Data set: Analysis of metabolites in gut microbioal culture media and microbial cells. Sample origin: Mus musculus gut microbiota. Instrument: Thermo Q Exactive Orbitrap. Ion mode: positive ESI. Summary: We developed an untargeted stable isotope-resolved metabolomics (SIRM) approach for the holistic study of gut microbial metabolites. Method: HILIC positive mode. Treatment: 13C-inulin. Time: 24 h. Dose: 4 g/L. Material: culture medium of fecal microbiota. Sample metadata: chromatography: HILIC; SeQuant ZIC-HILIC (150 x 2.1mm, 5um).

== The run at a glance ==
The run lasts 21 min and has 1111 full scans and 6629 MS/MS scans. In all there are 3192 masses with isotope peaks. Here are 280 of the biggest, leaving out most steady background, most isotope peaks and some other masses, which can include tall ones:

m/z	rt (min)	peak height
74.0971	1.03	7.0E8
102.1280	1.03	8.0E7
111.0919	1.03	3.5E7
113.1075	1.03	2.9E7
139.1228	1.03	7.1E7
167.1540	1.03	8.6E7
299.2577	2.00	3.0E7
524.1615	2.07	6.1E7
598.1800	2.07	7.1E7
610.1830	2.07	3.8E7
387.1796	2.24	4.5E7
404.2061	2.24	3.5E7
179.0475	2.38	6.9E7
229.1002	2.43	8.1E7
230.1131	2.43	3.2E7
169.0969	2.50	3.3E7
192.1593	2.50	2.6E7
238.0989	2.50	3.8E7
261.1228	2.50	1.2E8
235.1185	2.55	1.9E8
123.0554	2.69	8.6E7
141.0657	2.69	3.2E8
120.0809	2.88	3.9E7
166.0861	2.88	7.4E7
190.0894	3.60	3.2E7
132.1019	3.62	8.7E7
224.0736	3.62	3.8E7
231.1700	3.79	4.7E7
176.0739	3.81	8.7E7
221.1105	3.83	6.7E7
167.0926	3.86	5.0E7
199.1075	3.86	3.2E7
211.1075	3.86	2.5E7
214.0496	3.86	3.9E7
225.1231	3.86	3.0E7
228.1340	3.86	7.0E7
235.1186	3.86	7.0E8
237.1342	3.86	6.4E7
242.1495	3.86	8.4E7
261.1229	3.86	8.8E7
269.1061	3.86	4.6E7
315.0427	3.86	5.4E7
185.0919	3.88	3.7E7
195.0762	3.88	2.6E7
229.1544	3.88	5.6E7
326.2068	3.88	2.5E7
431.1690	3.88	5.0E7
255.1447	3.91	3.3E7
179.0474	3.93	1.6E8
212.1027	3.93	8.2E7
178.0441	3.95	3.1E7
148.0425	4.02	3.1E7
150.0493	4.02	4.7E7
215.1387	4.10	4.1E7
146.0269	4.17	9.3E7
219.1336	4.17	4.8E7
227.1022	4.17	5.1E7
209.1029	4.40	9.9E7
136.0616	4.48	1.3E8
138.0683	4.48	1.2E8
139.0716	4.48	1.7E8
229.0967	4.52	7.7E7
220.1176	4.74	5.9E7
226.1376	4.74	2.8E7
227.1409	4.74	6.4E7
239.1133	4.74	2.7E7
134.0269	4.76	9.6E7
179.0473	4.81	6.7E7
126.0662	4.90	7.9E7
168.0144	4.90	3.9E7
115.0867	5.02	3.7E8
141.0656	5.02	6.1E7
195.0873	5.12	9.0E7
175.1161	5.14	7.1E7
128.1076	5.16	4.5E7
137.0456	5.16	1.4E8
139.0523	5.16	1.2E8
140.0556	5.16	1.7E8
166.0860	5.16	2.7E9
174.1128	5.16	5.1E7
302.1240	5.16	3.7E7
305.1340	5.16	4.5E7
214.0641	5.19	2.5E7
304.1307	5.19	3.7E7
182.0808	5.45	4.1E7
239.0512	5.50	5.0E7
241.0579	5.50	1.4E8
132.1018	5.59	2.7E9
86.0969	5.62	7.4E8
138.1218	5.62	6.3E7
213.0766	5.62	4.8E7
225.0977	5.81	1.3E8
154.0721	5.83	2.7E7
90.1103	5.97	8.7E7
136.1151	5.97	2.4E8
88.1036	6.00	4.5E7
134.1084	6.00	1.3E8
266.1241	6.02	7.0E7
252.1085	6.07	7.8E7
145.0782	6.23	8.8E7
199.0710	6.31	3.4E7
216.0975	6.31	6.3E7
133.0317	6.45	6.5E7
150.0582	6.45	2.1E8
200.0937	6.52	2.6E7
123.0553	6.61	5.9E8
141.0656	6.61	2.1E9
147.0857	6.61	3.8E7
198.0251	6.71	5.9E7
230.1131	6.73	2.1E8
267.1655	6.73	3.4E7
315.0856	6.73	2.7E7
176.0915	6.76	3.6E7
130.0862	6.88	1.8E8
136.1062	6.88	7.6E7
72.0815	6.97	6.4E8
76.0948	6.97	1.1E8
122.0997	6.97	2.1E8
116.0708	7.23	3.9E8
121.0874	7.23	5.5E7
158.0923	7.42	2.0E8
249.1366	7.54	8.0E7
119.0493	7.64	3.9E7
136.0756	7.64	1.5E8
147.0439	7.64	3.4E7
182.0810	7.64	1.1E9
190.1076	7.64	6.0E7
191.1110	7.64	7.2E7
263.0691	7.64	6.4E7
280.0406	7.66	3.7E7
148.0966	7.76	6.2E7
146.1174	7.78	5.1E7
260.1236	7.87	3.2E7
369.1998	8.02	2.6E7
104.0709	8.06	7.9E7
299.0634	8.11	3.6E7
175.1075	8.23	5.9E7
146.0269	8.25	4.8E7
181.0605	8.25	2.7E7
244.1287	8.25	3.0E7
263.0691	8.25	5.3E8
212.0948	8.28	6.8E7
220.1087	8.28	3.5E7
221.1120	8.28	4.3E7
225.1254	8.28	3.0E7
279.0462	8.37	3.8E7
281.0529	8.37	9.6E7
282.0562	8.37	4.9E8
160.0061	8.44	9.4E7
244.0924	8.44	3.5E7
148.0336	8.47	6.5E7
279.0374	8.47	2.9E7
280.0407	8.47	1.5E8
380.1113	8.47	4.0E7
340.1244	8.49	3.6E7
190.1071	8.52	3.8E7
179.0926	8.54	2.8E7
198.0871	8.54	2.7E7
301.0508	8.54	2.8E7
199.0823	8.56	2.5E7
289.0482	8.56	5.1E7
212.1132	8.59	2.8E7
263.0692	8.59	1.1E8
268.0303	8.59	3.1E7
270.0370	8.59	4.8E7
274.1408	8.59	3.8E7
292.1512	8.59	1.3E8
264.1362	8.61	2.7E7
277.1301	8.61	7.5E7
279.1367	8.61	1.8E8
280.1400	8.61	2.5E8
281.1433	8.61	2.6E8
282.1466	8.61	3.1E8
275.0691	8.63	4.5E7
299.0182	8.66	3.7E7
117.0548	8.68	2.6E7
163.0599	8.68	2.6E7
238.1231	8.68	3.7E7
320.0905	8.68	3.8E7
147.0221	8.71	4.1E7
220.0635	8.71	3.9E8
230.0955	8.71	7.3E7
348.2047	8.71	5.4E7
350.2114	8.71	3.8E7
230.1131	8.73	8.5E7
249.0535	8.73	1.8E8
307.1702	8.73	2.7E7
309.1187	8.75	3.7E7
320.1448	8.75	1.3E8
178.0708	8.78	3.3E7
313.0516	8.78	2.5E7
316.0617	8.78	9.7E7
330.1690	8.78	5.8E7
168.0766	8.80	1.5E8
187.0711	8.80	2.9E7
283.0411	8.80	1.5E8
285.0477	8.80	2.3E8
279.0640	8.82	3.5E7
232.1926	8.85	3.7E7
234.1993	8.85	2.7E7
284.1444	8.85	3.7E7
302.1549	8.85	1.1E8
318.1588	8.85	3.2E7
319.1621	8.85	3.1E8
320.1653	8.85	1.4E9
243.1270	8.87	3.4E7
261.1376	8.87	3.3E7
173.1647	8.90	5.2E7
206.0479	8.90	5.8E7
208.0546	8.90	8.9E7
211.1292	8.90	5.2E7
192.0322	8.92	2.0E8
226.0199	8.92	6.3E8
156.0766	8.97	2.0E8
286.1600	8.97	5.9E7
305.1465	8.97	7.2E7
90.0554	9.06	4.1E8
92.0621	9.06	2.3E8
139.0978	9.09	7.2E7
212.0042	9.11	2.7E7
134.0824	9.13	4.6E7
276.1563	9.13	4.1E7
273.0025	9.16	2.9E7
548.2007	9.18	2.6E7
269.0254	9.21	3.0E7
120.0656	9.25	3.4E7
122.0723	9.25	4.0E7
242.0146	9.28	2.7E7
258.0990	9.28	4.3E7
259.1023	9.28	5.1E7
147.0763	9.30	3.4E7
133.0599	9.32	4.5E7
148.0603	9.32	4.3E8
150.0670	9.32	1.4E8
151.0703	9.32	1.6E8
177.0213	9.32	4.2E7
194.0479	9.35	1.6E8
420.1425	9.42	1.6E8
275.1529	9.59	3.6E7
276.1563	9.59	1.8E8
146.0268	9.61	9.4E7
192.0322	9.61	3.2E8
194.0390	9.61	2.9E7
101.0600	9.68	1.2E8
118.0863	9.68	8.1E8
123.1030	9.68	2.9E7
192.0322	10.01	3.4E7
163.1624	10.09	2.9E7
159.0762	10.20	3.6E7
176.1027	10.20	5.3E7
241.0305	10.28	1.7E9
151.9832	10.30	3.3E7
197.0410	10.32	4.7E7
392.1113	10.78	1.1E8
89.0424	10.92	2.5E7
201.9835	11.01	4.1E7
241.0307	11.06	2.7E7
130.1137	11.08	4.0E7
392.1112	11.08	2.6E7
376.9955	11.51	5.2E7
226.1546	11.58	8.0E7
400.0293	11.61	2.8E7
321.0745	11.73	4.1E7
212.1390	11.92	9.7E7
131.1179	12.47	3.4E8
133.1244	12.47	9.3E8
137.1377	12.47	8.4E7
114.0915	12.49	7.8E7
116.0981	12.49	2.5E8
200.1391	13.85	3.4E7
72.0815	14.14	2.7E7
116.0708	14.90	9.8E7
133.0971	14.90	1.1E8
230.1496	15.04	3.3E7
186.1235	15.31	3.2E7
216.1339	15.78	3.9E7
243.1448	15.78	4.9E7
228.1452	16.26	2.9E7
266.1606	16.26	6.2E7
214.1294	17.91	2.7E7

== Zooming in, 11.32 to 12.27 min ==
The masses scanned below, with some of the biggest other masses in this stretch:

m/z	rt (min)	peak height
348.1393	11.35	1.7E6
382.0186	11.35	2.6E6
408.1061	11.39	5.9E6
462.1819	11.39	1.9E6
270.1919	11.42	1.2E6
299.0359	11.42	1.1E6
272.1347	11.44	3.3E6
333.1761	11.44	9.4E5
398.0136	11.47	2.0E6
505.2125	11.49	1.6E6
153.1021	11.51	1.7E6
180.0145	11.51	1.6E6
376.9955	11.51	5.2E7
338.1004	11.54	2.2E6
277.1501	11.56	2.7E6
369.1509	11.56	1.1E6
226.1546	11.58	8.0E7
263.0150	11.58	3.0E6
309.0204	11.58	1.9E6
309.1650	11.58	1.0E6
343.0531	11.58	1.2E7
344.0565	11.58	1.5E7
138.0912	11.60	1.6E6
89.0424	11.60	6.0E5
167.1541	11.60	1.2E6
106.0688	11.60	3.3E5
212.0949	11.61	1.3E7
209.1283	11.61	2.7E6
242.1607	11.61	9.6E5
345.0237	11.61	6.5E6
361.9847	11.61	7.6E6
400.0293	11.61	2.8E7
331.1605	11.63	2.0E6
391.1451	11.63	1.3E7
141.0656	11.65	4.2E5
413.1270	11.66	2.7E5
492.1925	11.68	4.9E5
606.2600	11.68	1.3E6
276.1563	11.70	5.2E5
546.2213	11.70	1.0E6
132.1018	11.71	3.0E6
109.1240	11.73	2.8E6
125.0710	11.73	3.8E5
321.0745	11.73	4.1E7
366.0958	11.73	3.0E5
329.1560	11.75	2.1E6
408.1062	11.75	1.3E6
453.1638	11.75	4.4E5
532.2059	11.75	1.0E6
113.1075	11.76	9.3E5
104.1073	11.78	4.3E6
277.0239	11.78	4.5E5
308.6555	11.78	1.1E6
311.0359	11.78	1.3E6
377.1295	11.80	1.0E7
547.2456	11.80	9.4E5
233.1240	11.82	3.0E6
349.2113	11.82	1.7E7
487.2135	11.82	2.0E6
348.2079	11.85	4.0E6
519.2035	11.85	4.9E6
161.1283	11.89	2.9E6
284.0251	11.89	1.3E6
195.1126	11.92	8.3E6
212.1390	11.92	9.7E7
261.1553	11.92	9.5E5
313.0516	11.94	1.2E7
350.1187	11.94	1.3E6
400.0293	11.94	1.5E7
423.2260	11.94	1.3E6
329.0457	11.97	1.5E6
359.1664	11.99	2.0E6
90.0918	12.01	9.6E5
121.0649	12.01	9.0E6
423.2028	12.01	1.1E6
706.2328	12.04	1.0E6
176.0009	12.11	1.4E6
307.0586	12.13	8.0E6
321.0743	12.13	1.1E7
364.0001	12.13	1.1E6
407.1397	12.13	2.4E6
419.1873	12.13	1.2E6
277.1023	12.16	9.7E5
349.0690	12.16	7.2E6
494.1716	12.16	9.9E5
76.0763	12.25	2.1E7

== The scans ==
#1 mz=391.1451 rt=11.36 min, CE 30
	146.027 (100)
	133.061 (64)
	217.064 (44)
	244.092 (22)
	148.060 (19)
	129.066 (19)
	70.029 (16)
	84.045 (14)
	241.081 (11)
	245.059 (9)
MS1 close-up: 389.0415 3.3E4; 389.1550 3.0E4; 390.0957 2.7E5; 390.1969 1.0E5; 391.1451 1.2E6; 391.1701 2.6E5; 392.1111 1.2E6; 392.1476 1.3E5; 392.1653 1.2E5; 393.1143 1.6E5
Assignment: The ion is C14H23N4O9+. A better scan would help confirm this.
Peaks:
- m/z 244.092 C9H14N3O5+
- m/z 241.081 C10H13N2O5+
- m/z 148.060 C5H10NO4+
- m/z 133.061 C4H9N2O3+
- m/z 129.066 C5H9N2O2+
- m/z 84.045 C4H6NO+
- m/z 70.029 C3H4NO+

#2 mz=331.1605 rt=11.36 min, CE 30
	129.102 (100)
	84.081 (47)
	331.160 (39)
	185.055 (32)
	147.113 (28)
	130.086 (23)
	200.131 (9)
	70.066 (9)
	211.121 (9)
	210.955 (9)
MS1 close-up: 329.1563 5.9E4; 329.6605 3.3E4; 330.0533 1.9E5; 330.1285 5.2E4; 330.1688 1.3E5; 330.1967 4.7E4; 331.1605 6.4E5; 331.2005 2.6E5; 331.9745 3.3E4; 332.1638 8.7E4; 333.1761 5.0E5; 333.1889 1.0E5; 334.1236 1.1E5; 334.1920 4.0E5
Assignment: Ion C13H23N4O6+, likely [M+H]+ of C13H22N4O6; structure open.
Peaks:
- m/z 331.160 C13H23N4O6+ (precursor)
- m/z 185.055 C7H9N2O4+
- m/z 147.113 C6H15N2O2+
- m/z 130.086 C6H12NO2+
- m/z 129.102 C6H13N2O+
- m/z 84.081 C5H10N+
- m/z 70.066 C4H8N+

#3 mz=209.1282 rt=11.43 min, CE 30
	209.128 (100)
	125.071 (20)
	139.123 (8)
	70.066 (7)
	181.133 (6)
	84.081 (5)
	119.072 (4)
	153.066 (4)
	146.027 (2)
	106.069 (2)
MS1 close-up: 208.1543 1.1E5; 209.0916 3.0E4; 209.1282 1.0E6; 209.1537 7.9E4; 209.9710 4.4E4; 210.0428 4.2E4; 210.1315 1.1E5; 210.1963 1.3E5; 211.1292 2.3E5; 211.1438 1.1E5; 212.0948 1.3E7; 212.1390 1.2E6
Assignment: The ion is C11H17N2O2+.
Peaks:
- m/z 209.128 C11H17N2O2+ (precursor)
- m/z 181.133 C10H17N2O+ (CO lost)
- m/z 153.066 C7H9N2O2+ (C4H8 lost)
- m/z 139.123 C8H15N2+ (C3H2O2 lost)
- m/z 125.071 C6H9N2O+ (C5H8O lost)
- m/z 84.081 C5H10N+
- m/z 70.066 C4H8N+

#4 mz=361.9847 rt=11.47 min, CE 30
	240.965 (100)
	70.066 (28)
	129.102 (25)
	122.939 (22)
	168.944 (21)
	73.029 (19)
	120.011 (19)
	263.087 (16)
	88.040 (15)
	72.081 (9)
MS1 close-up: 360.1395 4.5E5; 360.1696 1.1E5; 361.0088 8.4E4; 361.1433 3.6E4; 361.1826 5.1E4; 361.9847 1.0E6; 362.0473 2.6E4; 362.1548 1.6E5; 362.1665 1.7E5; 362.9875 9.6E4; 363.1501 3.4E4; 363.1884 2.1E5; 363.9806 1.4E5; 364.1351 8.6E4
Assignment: Small ions: 129.102 C6H13N2O+, 88.040 C3H6NO2+, 73.029 C3H5O2+, 72.081 C4H10N+. No formula scored well. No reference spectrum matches.

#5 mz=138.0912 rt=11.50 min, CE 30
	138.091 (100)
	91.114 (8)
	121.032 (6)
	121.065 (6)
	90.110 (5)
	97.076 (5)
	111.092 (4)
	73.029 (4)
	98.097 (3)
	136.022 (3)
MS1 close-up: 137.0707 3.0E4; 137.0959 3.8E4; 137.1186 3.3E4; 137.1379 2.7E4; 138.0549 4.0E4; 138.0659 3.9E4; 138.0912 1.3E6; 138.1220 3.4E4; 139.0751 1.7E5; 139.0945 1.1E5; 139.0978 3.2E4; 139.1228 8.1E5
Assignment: Ion C8H12NO+, likely [M+H]+ of C8H11NO; structure open.

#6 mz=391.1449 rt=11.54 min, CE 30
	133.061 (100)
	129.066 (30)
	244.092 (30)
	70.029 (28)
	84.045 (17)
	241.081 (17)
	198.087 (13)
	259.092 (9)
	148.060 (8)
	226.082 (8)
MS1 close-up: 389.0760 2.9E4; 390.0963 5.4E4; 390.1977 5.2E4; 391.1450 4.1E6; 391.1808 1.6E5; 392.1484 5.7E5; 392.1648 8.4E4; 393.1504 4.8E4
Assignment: Tentatively Asp-Gln-Glu, NC(=O)CCC(NC(=O)C(N)CC(=O)O)C(=O)NC(CCC(=O)O)C(=O)O or a related isomer (C14H22N4O9, [M+H]+).
Peaks:
- m/z 259.092 C10H15N2O6+
- m/z 244.092 C9H14N3O5+
- m/z 241.081 C10H13N2O5+
- m/z 226.082 C9H12N3O4+
- m/z 198.087 C8H12N3O3+
- m/z 148.060 C5H10NO4+
- m/z 133.061 C4H9N2O3+
- m/z 129.066 C5H9N2O2+
- m/z 84.045 C4H6NO+
- m/z 70.029 C3H4NO+

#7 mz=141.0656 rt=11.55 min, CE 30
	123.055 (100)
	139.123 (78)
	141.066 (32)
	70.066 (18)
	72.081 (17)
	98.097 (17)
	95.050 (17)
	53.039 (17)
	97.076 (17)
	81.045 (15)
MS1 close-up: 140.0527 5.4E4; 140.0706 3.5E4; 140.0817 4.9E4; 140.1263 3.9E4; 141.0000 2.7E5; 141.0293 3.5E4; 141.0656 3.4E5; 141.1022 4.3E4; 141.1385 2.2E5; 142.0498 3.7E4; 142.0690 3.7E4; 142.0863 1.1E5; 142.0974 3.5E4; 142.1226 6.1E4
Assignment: Ion C6H9N2O2+, likely [M+H]+ of C6H8N2O2; structure open.
Structure candidates for C6H8N2O2 [M+H]+, most likely first:
- imidazole propionate, O=C(O)CCc1c[nH]cn1 (0.19)
- not listed (0.81)
Peaks:
- m/z 141.066 C6H9N2O2+ (precursor)
- m/z 123.055 C6H7N2O+ (H2O lost)
- m/z 97.076 C5H9N2+ (CO2 lost)
- m/z 81.045 C4H5N2+ (C2H4O2 lost)
- m/z 70.066 C4H8N+ (C2HNO2 lost)
- m/z 53.039 C4H5+ (C2H4N2O2 lost)

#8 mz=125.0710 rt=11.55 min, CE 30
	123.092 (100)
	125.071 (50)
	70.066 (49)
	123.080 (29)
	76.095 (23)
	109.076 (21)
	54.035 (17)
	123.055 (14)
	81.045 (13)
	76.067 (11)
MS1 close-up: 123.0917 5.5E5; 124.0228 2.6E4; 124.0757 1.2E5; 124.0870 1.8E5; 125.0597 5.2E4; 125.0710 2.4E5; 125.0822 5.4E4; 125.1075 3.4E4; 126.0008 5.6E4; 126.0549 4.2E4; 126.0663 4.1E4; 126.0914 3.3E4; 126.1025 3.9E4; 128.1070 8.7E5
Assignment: The ion is C6H9N2O+. Possibly formed in the source.

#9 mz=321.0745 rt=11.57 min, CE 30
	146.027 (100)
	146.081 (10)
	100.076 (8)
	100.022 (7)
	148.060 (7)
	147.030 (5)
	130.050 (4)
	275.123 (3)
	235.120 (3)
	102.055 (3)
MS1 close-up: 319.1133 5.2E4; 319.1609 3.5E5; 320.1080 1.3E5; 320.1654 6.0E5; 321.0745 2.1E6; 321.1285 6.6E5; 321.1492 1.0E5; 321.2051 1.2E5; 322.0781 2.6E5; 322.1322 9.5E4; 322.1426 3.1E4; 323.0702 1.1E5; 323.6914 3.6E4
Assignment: Ion C11H17N2O7S+, likely [M+H]+ of C11H16N2O7S; structure open.
Structure candidates for C11H16N2O7S [M+H]+, most likely first:
- CC1(C(=O)NC(CCC(=O)O)C(=O)O)NC(C(=O)O)CS1 (in silico) (0.11)
- O=C(O)CCC(NC(=O)C1CSCC(C(=O)O)N1)C(=O)O (in silico) (0.06)
- not listed (0.83)
Peaks:
- m/z 148.060 C5H10NO4+
- m/z 146.081 C6H12NO3+
- m/z 146.027 C5H8NO2S+
- m/z 100.076 C5H10NO+
- m/z 100.022 C4H6NS+

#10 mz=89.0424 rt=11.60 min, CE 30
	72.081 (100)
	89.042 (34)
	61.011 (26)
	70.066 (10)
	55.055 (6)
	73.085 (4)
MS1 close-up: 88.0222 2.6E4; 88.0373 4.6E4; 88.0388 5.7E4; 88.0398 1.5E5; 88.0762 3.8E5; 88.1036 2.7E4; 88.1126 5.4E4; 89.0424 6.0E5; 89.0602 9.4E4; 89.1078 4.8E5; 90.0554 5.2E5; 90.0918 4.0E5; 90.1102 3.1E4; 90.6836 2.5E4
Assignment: Mass differences fit C2H4 to 61.011. No formula scored well. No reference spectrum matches.

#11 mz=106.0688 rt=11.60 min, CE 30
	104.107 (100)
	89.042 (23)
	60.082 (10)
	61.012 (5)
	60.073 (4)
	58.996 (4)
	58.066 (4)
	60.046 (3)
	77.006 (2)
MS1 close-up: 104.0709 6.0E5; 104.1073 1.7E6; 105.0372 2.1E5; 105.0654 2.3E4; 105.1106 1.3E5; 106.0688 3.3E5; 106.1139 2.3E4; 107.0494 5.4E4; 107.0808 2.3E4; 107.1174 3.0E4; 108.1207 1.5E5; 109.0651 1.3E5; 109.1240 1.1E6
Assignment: Tentative composition C4H12NS+. Some main peaks are unassigned, so the spectrum may be mixed.

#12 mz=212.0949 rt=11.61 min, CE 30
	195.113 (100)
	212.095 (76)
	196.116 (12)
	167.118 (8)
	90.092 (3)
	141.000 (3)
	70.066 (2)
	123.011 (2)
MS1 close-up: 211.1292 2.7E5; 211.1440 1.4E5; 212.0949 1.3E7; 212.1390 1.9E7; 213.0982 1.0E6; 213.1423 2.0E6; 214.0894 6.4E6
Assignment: Tentative composition C7H18NO4S+. Some main peaks are unassigned, so the spectrum may be mixed. The spectrum may be mixed.

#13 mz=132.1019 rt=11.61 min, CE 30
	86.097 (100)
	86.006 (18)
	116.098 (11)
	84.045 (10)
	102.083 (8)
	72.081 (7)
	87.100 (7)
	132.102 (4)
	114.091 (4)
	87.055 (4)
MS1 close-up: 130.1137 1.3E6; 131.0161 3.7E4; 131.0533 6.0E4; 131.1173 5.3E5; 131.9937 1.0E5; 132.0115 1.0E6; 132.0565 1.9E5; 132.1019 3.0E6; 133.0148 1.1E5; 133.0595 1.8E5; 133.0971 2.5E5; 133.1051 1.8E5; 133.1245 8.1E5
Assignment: The ion is C6H14NO2+.
Structure candidates for C6H13NO2 [M+H]+, most likely first:
- Isoleucine, CCC(C)C(N)C(=O)O (0.07)
- 2-(propylamino)propanoic acid, CCCNC(C)C(=O)O (0.05)
- Leucine, CC(C)CC(N)C(=O)O (0.04)
- not listed (0.84)
Peaks:
- m/z 132.102 C6H14NO2+ (precursor)
- m/z 114.091 C6H12NO+ (H2O lost)
- m/z 86.097 C5H12N+ (CH2O2 lost)
- m/z 84.045 C4H6NO+
- m/z 72.081 C4H10N+ (C2H4O2 lost)

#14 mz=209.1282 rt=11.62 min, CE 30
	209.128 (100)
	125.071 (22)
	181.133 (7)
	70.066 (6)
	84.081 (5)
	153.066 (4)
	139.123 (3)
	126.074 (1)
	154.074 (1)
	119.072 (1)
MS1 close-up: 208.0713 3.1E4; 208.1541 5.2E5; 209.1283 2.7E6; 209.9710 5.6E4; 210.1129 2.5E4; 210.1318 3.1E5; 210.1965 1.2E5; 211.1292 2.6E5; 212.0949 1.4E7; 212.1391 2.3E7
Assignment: The ion is C11H17N2O2+.
Peaks:
- m/z 209.128 C11H17N2O2+ (precursor)
- m/z 181.133 C10H17N2O+ (CO lost)
- m/z 153.066 C7H9N2O2+ (C4H8 lost)
- m/z 139.123 C8H15N2+ (C3H2O2 lost)
- m/z 125.071 C6H9N2O+ (C5H8O lost)
- m/z 84.081 C5H10N+
- m/z 70.066 C4H8N+

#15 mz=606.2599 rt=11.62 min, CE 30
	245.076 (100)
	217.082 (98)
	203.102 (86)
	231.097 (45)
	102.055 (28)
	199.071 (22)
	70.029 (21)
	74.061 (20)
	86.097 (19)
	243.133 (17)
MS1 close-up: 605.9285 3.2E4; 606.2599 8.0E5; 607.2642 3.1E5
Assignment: Ion C24H40N5O13+, likely [M+H]+ of C24H39N5O13; structure open.
Peaks:
- m/z 245.076 C9H13N2O6+
- m/z 243.133 C11H19N2O4+
- m/z 231.097 C9H15N2O5+
- m/z 217.082 C8H13N2O5+
- m/z 203.102 C8H15N2O4+
- m/z 199.071 C8H11N2O4+
- m/z 102.055 C4H8NO2+
- m/z 86.097 C5H12N+
- m/z 74.061 C3H8NO+
- m/z 70.029 C3H4NO+

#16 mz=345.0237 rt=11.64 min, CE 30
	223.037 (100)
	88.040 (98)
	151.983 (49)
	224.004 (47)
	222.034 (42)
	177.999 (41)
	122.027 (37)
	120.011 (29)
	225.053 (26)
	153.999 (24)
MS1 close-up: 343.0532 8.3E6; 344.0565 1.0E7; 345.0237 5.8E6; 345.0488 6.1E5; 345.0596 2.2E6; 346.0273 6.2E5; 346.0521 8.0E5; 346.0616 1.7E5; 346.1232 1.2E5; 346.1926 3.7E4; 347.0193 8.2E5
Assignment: Small ions: 88.040 C3H6NO2+. Ranked ion formulas (unconfirmed): C14H9ClF3N2O3+ 0.32. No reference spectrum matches.

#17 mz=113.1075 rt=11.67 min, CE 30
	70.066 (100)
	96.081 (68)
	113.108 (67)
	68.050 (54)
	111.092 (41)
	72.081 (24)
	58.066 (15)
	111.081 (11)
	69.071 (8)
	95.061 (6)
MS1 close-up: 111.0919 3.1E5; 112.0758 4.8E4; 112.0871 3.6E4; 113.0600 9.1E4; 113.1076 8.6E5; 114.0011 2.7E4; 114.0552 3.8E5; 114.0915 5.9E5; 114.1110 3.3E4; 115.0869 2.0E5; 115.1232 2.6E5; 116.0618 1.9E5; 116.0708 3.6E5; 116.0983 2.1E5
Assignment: The ion is C6H13N2+.
Peaks:
- m/z 113.108 C6H13N2+ (precursor)
- m/z 96.081 C6H10N+ (NH3 lost)
- m/z 72.081 C4H10N+ (C2H3N lost)
- m/z 70.066 C4H8N+ (C2H5N lost)
- m/z 69.071 C5H9+ (CH4N2 lost)
- m/z 68.050 C4H6N+ (C2H7N lost)
- m/z 58.066 C3H8N+ (C3H5N lost)

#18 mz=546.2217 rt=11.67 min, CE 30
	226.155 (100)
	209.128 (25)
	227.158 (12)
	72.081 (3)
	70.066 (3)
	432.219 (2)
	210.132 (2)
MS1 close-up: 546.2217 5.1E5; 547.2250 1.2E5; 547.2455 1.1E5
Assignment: Ranked ion formulas (unconfirmed): C31H33FN3O3S+ 0.44. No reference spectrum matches.

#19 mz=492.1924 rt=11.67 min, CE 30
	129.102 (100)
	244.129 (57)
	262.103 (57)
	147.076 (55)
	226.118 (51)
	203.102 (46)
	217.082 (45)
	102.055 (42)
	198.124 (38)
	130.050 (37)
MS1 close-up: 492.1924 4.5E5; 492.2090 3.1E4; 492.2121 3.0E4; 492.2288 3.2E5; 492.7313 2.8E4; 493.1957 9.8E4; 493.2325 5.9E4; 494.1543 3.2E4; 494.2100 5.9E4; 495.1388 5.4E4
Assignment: Small ions: 147.076 C5H11N2O3+, 130.050 C5H8NO3+, 129.102 C6H13N2O+, 102.055 C4H8NO2+. Ranked ion formulas (unconfirmed): C18H30N5O11+ 0.28. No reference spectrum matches.

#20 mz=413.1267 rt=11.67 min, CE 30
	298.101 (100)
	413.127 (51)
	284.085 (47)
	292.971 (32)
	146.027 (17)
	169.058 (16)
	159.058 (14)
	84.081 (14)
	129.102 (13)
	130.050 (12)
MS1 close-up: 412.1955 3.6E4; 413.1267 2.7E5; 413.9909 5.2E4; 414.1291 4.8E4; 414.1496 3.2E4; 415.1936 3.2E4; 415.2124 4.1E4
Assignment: Comes out with scan 6, and together they fit one molecule, C14H22N4O9, as [M+H]+ there and [M+Na]+ here. So this ion is probably C14H22N4NaO9+.
Peaks:
- m/z 413.127 C14H22N4NaO9+ (precursor)
- m/z 298.101 C10H17N3NaO6+
- m/z 284.085 C9H15N3NaO6+
- m/z 169.058 C5H10N2NaO3+
- m/z 130.050 C5H8NO3+
- m/z 129.102 C6H13N2O+
- m/z 84.081 C5H10N+

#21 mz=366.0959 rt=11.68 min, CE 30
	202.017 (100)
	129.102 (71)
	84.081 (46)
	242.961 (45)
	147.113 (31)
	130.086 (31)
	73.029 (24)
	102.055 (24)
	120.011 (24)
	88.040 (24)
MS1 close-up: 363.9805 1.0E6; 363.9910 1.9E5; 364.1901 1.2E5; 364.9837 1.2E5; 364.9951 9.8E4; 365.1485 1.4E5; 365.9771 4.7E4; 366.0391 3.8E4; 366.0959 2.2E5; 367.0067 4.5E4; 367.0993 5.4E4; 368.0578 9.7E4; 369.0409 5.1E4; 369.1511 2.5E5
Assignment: Small ions: 147.113 C6H15N2O2+, 130.086 C6H12NO2+, 129.102 C6H13N2O+, 102.055 C4H8NO2+, 88.040 C3H6NO2+, 84.081 C5H10N+, 73.029 C3H5O2+. Often a marker: 84.081 (lysine or pipecolate immonium); isomers are possible. Ranked ion formulas (unconfirmed): C12H20N3O8S+ 0.33. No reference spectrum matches.

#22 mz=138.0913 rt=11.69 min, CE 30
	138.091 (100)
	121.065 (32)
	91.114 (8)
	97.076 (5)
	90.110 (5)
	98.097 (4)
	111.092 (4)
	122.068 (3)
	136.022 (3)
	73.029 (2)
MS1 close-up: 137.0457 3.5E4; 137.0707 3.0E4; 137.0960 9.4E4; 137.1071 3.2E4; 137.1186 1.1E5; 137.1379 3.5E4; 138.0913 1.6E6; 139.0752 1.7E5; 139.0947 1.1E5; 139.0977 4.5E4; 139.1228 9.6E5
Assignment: The ion is C8H12NO+.
Structure candidates for C8H11NO [M+H]+, most likely first:
- Tyramine, NCCc1ccc(O)cc1 (0.28)
- not listed (0.72)
Peaks:
- m/z 138.091 C8H12NO+ (precursor)
- m/z 121.065 C8H9O+ (NH3 lost)

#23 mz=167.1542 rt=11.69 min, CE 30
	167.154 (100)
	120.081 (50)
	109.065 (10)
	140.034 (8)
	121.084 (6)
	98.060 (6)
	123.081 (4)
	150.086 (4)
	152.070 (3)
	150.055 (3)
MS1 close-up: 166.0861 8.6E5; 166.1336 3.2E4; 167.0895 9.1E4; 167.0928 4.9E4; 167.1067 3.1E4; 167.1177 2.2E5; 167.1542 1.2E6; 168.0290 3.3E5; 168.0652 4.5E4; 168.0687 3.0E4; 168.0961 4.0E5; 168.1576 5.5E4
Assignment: The ion is C10H19N2+. This ion alone may not settle the call.

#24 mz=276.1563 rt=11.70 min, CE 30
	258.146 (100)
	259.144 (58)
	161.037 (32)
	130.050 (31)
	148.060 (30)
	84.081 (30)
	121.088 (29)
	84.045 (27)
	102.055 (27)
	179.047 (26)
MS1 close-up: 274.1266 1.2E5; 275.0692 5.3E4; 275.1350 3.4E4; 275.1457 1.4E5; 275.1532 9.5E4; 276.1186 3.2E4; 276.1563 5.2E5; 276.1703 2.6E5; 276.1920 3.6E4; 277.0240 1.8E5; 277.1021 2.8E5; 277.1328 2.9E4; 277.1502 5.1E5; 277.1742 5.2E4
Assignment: Mass differences fit H2O to 258.146. Small ions: 130.050 C5H8NO3+, 102.055 C4H8NO2+, 84.081 C5H10N+, 84.045 C4H6NO+. Often a marker: 84.081 (lysine or pipecolate immonium), 84.045 (glutamate or glutamine fragment); isomers are possible. No formula scored well. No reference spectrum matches.

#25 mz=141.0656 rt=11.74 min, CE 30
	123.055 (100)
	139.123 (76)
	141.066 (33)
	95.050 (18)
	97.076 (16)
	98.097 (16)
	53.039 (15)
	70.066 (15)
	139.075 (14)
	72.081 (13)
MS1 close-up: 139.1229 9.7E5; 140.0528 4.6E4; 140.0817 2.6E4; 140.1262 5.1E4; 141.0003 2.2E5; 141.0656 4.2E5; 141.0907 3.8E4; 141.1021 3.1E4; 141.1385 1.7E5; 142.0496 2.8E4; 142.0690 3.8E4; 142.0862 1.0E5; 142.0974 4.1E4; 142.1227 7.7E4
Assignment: Ion C6H9N2O2+, likely [M+H]+ of C6H8N2O2; structure open.
Structure candidates for C6H8N2O2 [M+H]+, most likely first:
- imidazole propionate, O=C(O)CCc1c[nH]cn1 (0.19)
- not listed (0.81)
Peaks:
- m/z 141.066 C6H9N2O2+ (precursor)
- m/z 123.055 C6H7N2O+ (H2O lost)
- m/z 97.076 C5H9N2+ (CO2 lost)
- m/z 70.066 C4H8N+ (C2HNO2 lost)
- m/z 53.039 C4H5+ (C2H4N2O2 lost)

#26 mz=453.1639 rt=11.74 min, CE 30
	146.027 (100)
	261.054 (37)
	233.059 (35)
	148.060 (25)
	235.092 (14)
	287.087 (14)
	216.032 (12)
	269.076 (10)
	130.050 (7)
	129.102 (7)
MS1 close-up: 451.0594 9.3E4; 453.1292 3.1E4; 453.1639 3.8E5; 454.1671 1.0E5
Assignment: Small ions: 130.050 C5H8NO3+, 129.102 C6H13N2O+. No formula scored well. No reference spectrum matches.

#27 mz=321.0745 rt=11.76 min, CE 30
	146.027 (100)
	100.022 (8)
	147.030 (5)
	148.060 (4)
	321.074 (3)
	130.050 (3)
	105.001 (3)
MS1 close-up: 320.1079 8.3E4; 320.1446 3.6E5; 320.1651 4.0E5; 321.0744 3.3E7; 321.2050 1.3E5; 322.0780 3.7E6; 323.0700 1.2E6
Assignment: Ion C11H17N2O7S+, likely [M+H]+ of C11H16N2O7S; structure open.
Structure candidates for C11H16N2O7S [M+H]+, most likely first:
- CC1(C(=O)NC(CCC(=O)O)C(=O)O)NC(C(=O)O)CS1 (in silico) (0.11)
- O=C(O)CCC(NC(=O)C1CSCC(C(=O)O)N1)C(=O)O (in silico) (0.06)
- not listed (0.83)
Peaks:
- m/z 321.074 C11H17N2O7S+ (precursor)
- m/z 148.060 C5H10NO4+
- m/z 146.027 C5H8NO2S+
- m/z 100.022 C4H6NS+

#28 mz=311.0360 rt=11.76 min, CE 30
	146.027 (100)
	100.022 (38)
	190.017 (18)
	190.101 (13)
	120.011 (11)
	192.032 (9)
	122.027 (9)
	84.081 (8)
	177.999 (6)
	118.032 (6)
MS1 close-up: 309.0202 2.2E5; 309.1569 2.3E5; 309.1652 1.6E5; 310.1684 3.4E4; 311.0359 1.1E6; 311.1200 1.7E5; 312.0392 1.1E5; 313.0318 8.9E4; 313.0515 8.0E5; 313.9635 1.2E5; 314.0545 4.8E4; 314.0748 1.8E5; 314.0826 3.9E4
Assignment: Ion C9H15N2O6S2+, likely [M+H]+ of C9H14N2O6S2; structure open.
Structure candidates for C9H14N2O6S2 [M+H]+, most likely first:
- NC(CSCC1(C(=O)O)NC(C(=O)O)CS1)C(=O)O (in silico) (0.11)
- CC(=O)C(=O)C(SSCC(N)C(=O)O)C(N)C(=O)O (0.05)
- NC(CSC=C(SCC(N)C(=O)O)C(=O)O)C(=O)O (in silico) (0.05)
- not listed (0.79)
Peaks:
- m/z 192.032 C6H10NO4S+
- m/z 190.017 C6H8NO4S+
- m/z 177.999 C5H8NO2S2+
- m/z 146.027 C5H8NO2S+
- m/z 122.027 C3H8NO2S+
- m/z 120.011 C3H6NO2S+
- m/z 118.032 C4H8NOS+
- m/z 100.022 C4H6NS+
- m/z 84.081 C5H10N+

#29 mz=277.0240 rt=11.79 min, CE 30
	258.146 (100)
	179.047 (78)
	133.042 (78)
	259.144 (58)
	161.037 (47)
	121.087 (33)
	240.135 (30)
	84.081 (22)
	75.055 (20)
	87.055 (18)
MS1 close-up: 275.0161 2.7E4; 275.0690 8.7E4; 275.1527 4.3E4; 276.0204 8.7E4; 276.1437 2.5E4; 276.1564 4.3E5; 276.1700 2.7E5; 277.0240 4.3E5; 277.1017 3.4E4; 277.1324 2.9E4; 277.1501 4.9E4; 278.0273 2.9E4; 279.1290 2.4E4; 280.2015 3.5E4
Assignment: Mass differences fit H3PO4 to 179.047. Small ions: 87.055 C3H7N2O+, 75.055 C2H7N2O+. No formula scored well. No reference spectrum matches.

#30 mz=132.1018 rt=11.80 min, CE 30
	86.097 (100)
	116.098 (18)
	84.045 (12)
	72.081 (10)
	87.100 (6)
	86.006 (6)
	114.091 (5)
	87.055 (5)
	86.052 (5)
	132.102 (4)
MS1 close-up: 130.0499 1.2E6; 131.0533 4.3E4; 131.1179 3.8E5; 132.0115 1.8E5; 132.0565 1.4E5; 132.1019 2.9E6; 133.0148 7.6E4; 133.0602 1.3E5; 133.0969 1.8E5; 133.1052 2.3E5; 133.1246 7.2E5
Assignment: Ion C6H14NO2+, likely [M+H]+ of C6H13NO2; structure open.
Structure candidates for C6H13NO2 [M+H]+, most likely first:
- Leucine, CC(C)CC(N)C(=O)O (0.29)
- Isoleucine, CCC(C)C(N)C(=O)O (0.10)
- not listed (0.61)
Peaks:
- m/z 132.102 C6H14NO2+ (precursor)
- m/z 114.091 C6H12NO+ (H2O lost)
- m/z 86.097 C5H12N+ (CH2O2 lost)
- m/z 84.045 C4H6NO+
- m/z 72.081 C4H10N+ (C2H4O2 lost)

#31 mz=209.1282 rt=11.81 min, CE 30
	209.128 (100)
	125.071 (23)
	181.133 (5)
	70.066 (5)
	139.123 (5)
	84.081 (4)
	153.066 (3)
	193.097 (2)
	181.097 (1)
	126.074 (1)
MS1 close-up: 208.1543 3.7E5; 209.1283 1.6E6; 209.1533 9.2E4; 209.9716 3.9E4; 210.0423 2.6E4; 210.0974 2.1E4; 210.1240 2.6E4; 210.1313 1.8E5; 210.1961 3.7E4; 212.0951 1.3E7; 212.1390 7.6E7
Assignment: The ion is C11H17N2O2+. Likely class: Carboxylic acids and derivatives.
Peaks:
- m/z 209.128 C11H17N2O2+ (precursor)
- m/z 193.097 C10H13N2O2+ (CH4 lost)
- m/z 181.133 C10H17N2O+ (CO lost)
- m/z 181.097 C9H13N2O2+ (C2H4 lost)
- m/z 153.066 C7H9N2O2+ (C4H8 lost)
- m/z 139.123 C8H15N2+ (C3H2O2 lost)
- m/z 125.071 C6H9N2O+ (C5H8O lost)
- m/z 84.081 C5H10N+
- m/z 70.066 C4H8N+

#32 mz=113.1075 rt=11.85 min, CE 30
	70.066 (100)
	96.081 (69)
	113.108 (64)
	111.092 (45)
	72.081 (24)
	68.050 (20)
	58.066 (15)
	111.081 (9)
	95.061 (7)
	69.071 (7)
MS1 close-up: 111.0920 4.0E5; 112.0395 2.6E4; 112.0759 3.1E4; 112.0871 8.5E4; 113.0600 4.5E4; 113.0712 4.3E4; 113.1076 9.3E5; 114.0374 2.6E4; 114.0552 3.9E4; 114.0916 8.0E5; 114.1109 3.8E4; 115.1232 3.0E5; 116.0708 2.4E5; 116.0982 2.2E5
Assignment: Ion C6H13N2+, likely [M+H]+ of C6H12N2; structure open.
Peaks:
- m/z 113.108 C6H13N2+ (precursor)
- m/z 96.081 C6H10N+ (NH3 lost)
- m/z 72.081 C4H10N+ (C2H3N lost)
- m/z 70.066 C4H8N+ (C2H5N lost)
- m/z 69.071 C5H9+ (CH4N2 lost)
- m/z 68.050 C4H6N+ (C2H7N lost)
- m/z 58.066 C3H8N+ (C3H5N lost)

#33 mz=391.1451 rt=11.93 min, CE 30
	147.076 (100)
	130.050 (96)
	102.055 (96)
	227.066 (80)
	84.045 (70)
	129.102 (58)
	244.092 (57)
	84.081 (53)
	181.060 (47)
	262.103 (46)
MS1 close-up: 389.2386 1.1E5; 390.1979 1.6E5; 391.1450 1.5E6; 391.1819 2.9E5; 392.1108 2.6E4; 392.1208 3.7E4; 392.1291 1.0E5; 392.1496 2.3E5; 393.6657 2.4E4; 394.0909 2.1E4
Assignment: Tentatively Glu-Asp-Gln, NC(=O)CCC(NC(=O)C(CC(=O)O)NC(=O)C(N)CCC(=O)O)C(=O)O or a related isomer (C14H22N4O9, [M+H]+).
Structure candidates for C14H22N4O9 [M+H]+, most likely first:
- Glu-Asp-Gln, NC(=O)CCC(NC(=O)C(CC(=O)O)NC(=O)C(N)CCC(=O)O)C(=O)O (0.14)
- not listed (0.86)
Peaks:
- m/z 262.103 C9H16N3O6+
- m/z 244.092 C9H14N3O5+
- m/z 227.066 C9H11N2O5+
- m/z 181.060 C8H9N2O3+
- m/z 147.076 C5H11N2O3+
- m/z 130.050 C5H8NO3+
- m/z 129.102 C6H13N2O+
- m/z 102.055 C4H8NO2+
- m/z 84.081 C5H10N+
- m/z 84.045 C4H6NO+

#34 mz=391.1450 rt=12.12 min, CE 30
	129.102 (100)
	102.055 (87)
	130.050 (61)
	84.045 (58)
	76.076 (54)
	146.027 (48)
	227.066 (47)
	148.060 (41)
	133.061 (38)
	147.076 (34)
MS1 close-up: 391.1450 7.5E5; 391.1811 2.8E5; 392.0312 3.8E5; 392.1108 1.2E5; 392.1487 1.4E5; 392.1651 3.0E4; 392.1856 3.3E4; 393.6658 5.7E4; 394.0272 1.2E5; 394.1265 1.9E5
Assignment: Tentatively Glu-Asp-Gln, NC(=O)CCC(NC(=O)C(CC(=O)O)NC(=O)C(N)CCC(=O)O)C(=O)O or a related isomer (C14H22N4O9, [M+H]+).
Structure candidates for C14H22N4O9 [M+H]+, most likely first:
- Glu-Asp-Gln, NC(=O)CCC(NC(=O)C(CC(=O)O)NC(=O)C(N)CCC(=O)O)C(=O)O (0.14)
- not listed (0.86)
Peaks:
- m/z 227.066 C9H11N2O5+
- m/z 148.060 C5H10NO4+
- m/z 147.076 C5H11N2O3+
- m/z 133.061 C4H9N2O3+
- m/z 130.050 C5H8NO3+
- m/z 129.102 C6H13N2O+
- m/z 102.055 C4H8NO2+
- m/z 84.045 C4H6NO+
- m/z 76.076 C3H10NO+

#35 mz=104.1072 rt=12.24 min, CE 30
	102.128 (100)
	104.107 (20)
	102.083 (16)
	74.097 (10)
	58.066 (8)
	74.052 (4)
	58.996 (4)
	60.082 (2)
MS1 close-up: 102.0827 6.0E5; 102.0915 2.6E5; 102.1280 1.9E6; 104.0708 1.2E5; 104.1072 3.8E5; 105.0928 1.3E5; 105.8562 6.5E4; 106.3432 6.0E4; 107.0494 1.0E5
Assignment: Tentative composition C5H14NO+. A better scan would help confirm this. Some main peaks are unassigned, so the spectrum may be mixed.

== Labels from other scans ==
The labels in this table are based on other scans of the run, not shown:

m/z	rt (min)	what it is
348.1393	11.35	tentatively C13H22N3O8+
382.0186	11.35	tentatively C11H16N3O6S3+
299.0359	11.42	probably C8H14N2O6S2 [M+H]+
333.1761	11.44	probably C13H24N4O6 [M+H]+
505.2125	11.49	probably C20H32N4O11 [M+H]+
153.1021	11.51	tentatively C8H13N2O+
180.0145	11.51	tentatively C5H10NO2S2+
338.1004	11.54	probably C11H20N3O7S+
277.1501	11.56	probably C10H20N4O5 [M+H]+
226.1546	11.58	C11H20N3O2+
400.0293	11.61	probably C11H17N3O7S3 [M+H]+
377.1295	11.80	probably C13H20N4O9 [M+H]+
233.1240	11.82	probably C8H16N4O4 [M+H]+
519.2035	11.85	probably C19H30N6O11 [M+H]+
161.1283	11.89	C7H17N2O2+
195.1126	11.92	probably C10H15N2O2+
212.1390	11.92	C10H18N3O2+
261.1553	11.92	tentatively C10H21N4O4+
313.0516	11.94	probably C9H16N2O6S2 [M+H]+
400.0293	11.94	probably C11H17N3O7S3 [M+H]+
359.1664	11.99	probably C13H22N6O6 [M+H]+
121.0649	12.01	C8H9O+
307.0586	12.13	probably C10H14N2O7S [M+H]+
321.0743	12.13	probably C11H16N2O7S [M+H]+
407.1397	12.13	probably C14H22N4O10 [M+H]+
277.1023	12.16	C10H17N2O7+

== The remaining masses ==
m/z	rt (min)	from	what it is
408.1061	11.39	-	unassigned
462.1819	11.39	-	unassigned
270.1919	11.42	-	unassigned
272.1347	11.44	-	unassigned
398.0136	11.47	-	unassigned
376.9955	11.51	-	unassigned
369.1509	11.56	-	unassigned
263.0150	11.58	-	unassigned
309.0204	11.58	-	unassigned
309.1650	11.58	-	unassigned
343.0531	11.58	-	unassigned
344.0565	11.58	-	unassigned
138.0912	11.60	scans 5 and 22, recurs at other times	probably C8H11NO [M+H]+ (perhaps background, or a peak's tail)
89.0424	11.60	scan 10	unassigned
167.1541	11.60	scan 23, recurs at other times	probably C10H19N2+ (perhaps background, or a peak's tail)
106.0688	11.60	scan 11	tentatively C4H12NS+ (the spectrum may be mixed)
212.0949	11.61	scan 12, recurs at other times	tentatively C7H18NO4S+ (the spectrum may be mixed) (perhaps background, or a peak's tail)
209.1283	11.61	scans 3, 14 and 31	C11H17N2O2+
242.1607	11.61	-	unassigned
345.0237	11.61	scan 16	unassigned
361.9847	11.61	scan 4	unassigned
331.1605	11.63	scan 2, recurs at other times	probably C13H22N4O6 [M+H]+ (perhaps background, or a peak's tail)
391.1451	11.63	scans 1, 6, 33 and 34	tentatively Asp-Gln-Glu or an isomer, C14H22N4O9 [M+H]+
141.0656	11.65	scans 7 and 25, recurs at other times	probably C6H8N2O2 [M+H]+ (perhaps background, or a peak's tail)
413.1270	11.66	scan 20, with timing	probably [M+Na]+ of the molecule that gives 391.1451 (tentatively Asp-Gln-Glu or an isomer)
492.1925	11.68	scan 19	unassigned
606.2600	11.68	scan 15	probably C24H39N5O13 [M+H]+
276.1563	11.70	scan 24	unassigned
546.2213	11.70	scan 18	unassigned
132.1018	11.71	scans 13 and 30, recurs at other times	probably C6H13NO2 [M+H]+ (perhaps background, or a peak's tail)
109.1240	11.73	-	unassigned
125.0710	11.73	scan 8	probably C6H9N2O+
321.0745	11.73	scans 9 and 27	probably C11H16N2O7S [M+H]+
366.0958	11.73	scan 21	unassigned
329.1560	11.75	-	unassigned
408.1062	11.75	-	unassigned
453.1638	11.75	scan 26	unassigned
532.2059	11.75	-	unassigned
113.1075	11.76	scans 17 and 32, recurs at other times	probably C6H12N2 [M+H]+ (perhaps background, or a peak's tail)
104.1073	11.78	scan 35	tentatively C5H14NO+ (the spectrum may be mixed)
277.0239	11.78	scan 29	unassigned
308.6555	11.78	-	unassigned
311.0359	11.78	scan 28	probably C9H14N2O6S2 [M+H]+
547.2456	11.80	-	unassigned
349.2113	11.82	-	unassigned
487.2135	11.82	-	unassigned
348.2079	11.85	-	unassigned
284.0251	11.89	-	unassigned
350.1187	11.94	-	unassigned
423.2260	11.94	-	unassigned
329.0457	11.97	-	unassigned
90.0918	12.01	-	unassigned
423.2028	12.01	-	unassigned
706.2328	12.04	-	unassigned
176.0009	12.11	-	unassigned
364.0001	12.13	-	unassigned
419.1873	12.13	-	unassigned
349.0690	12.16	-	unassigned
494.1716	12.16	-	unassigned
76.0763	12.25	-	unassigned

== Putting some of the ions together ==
- At 11.63 min, 2 masses probably come from one molecule, tentatively Asp-Gln-Glu or an isomer (C14H22N4O9): 391.1451 [M+H]+ and 413.1270 [M+Na]+.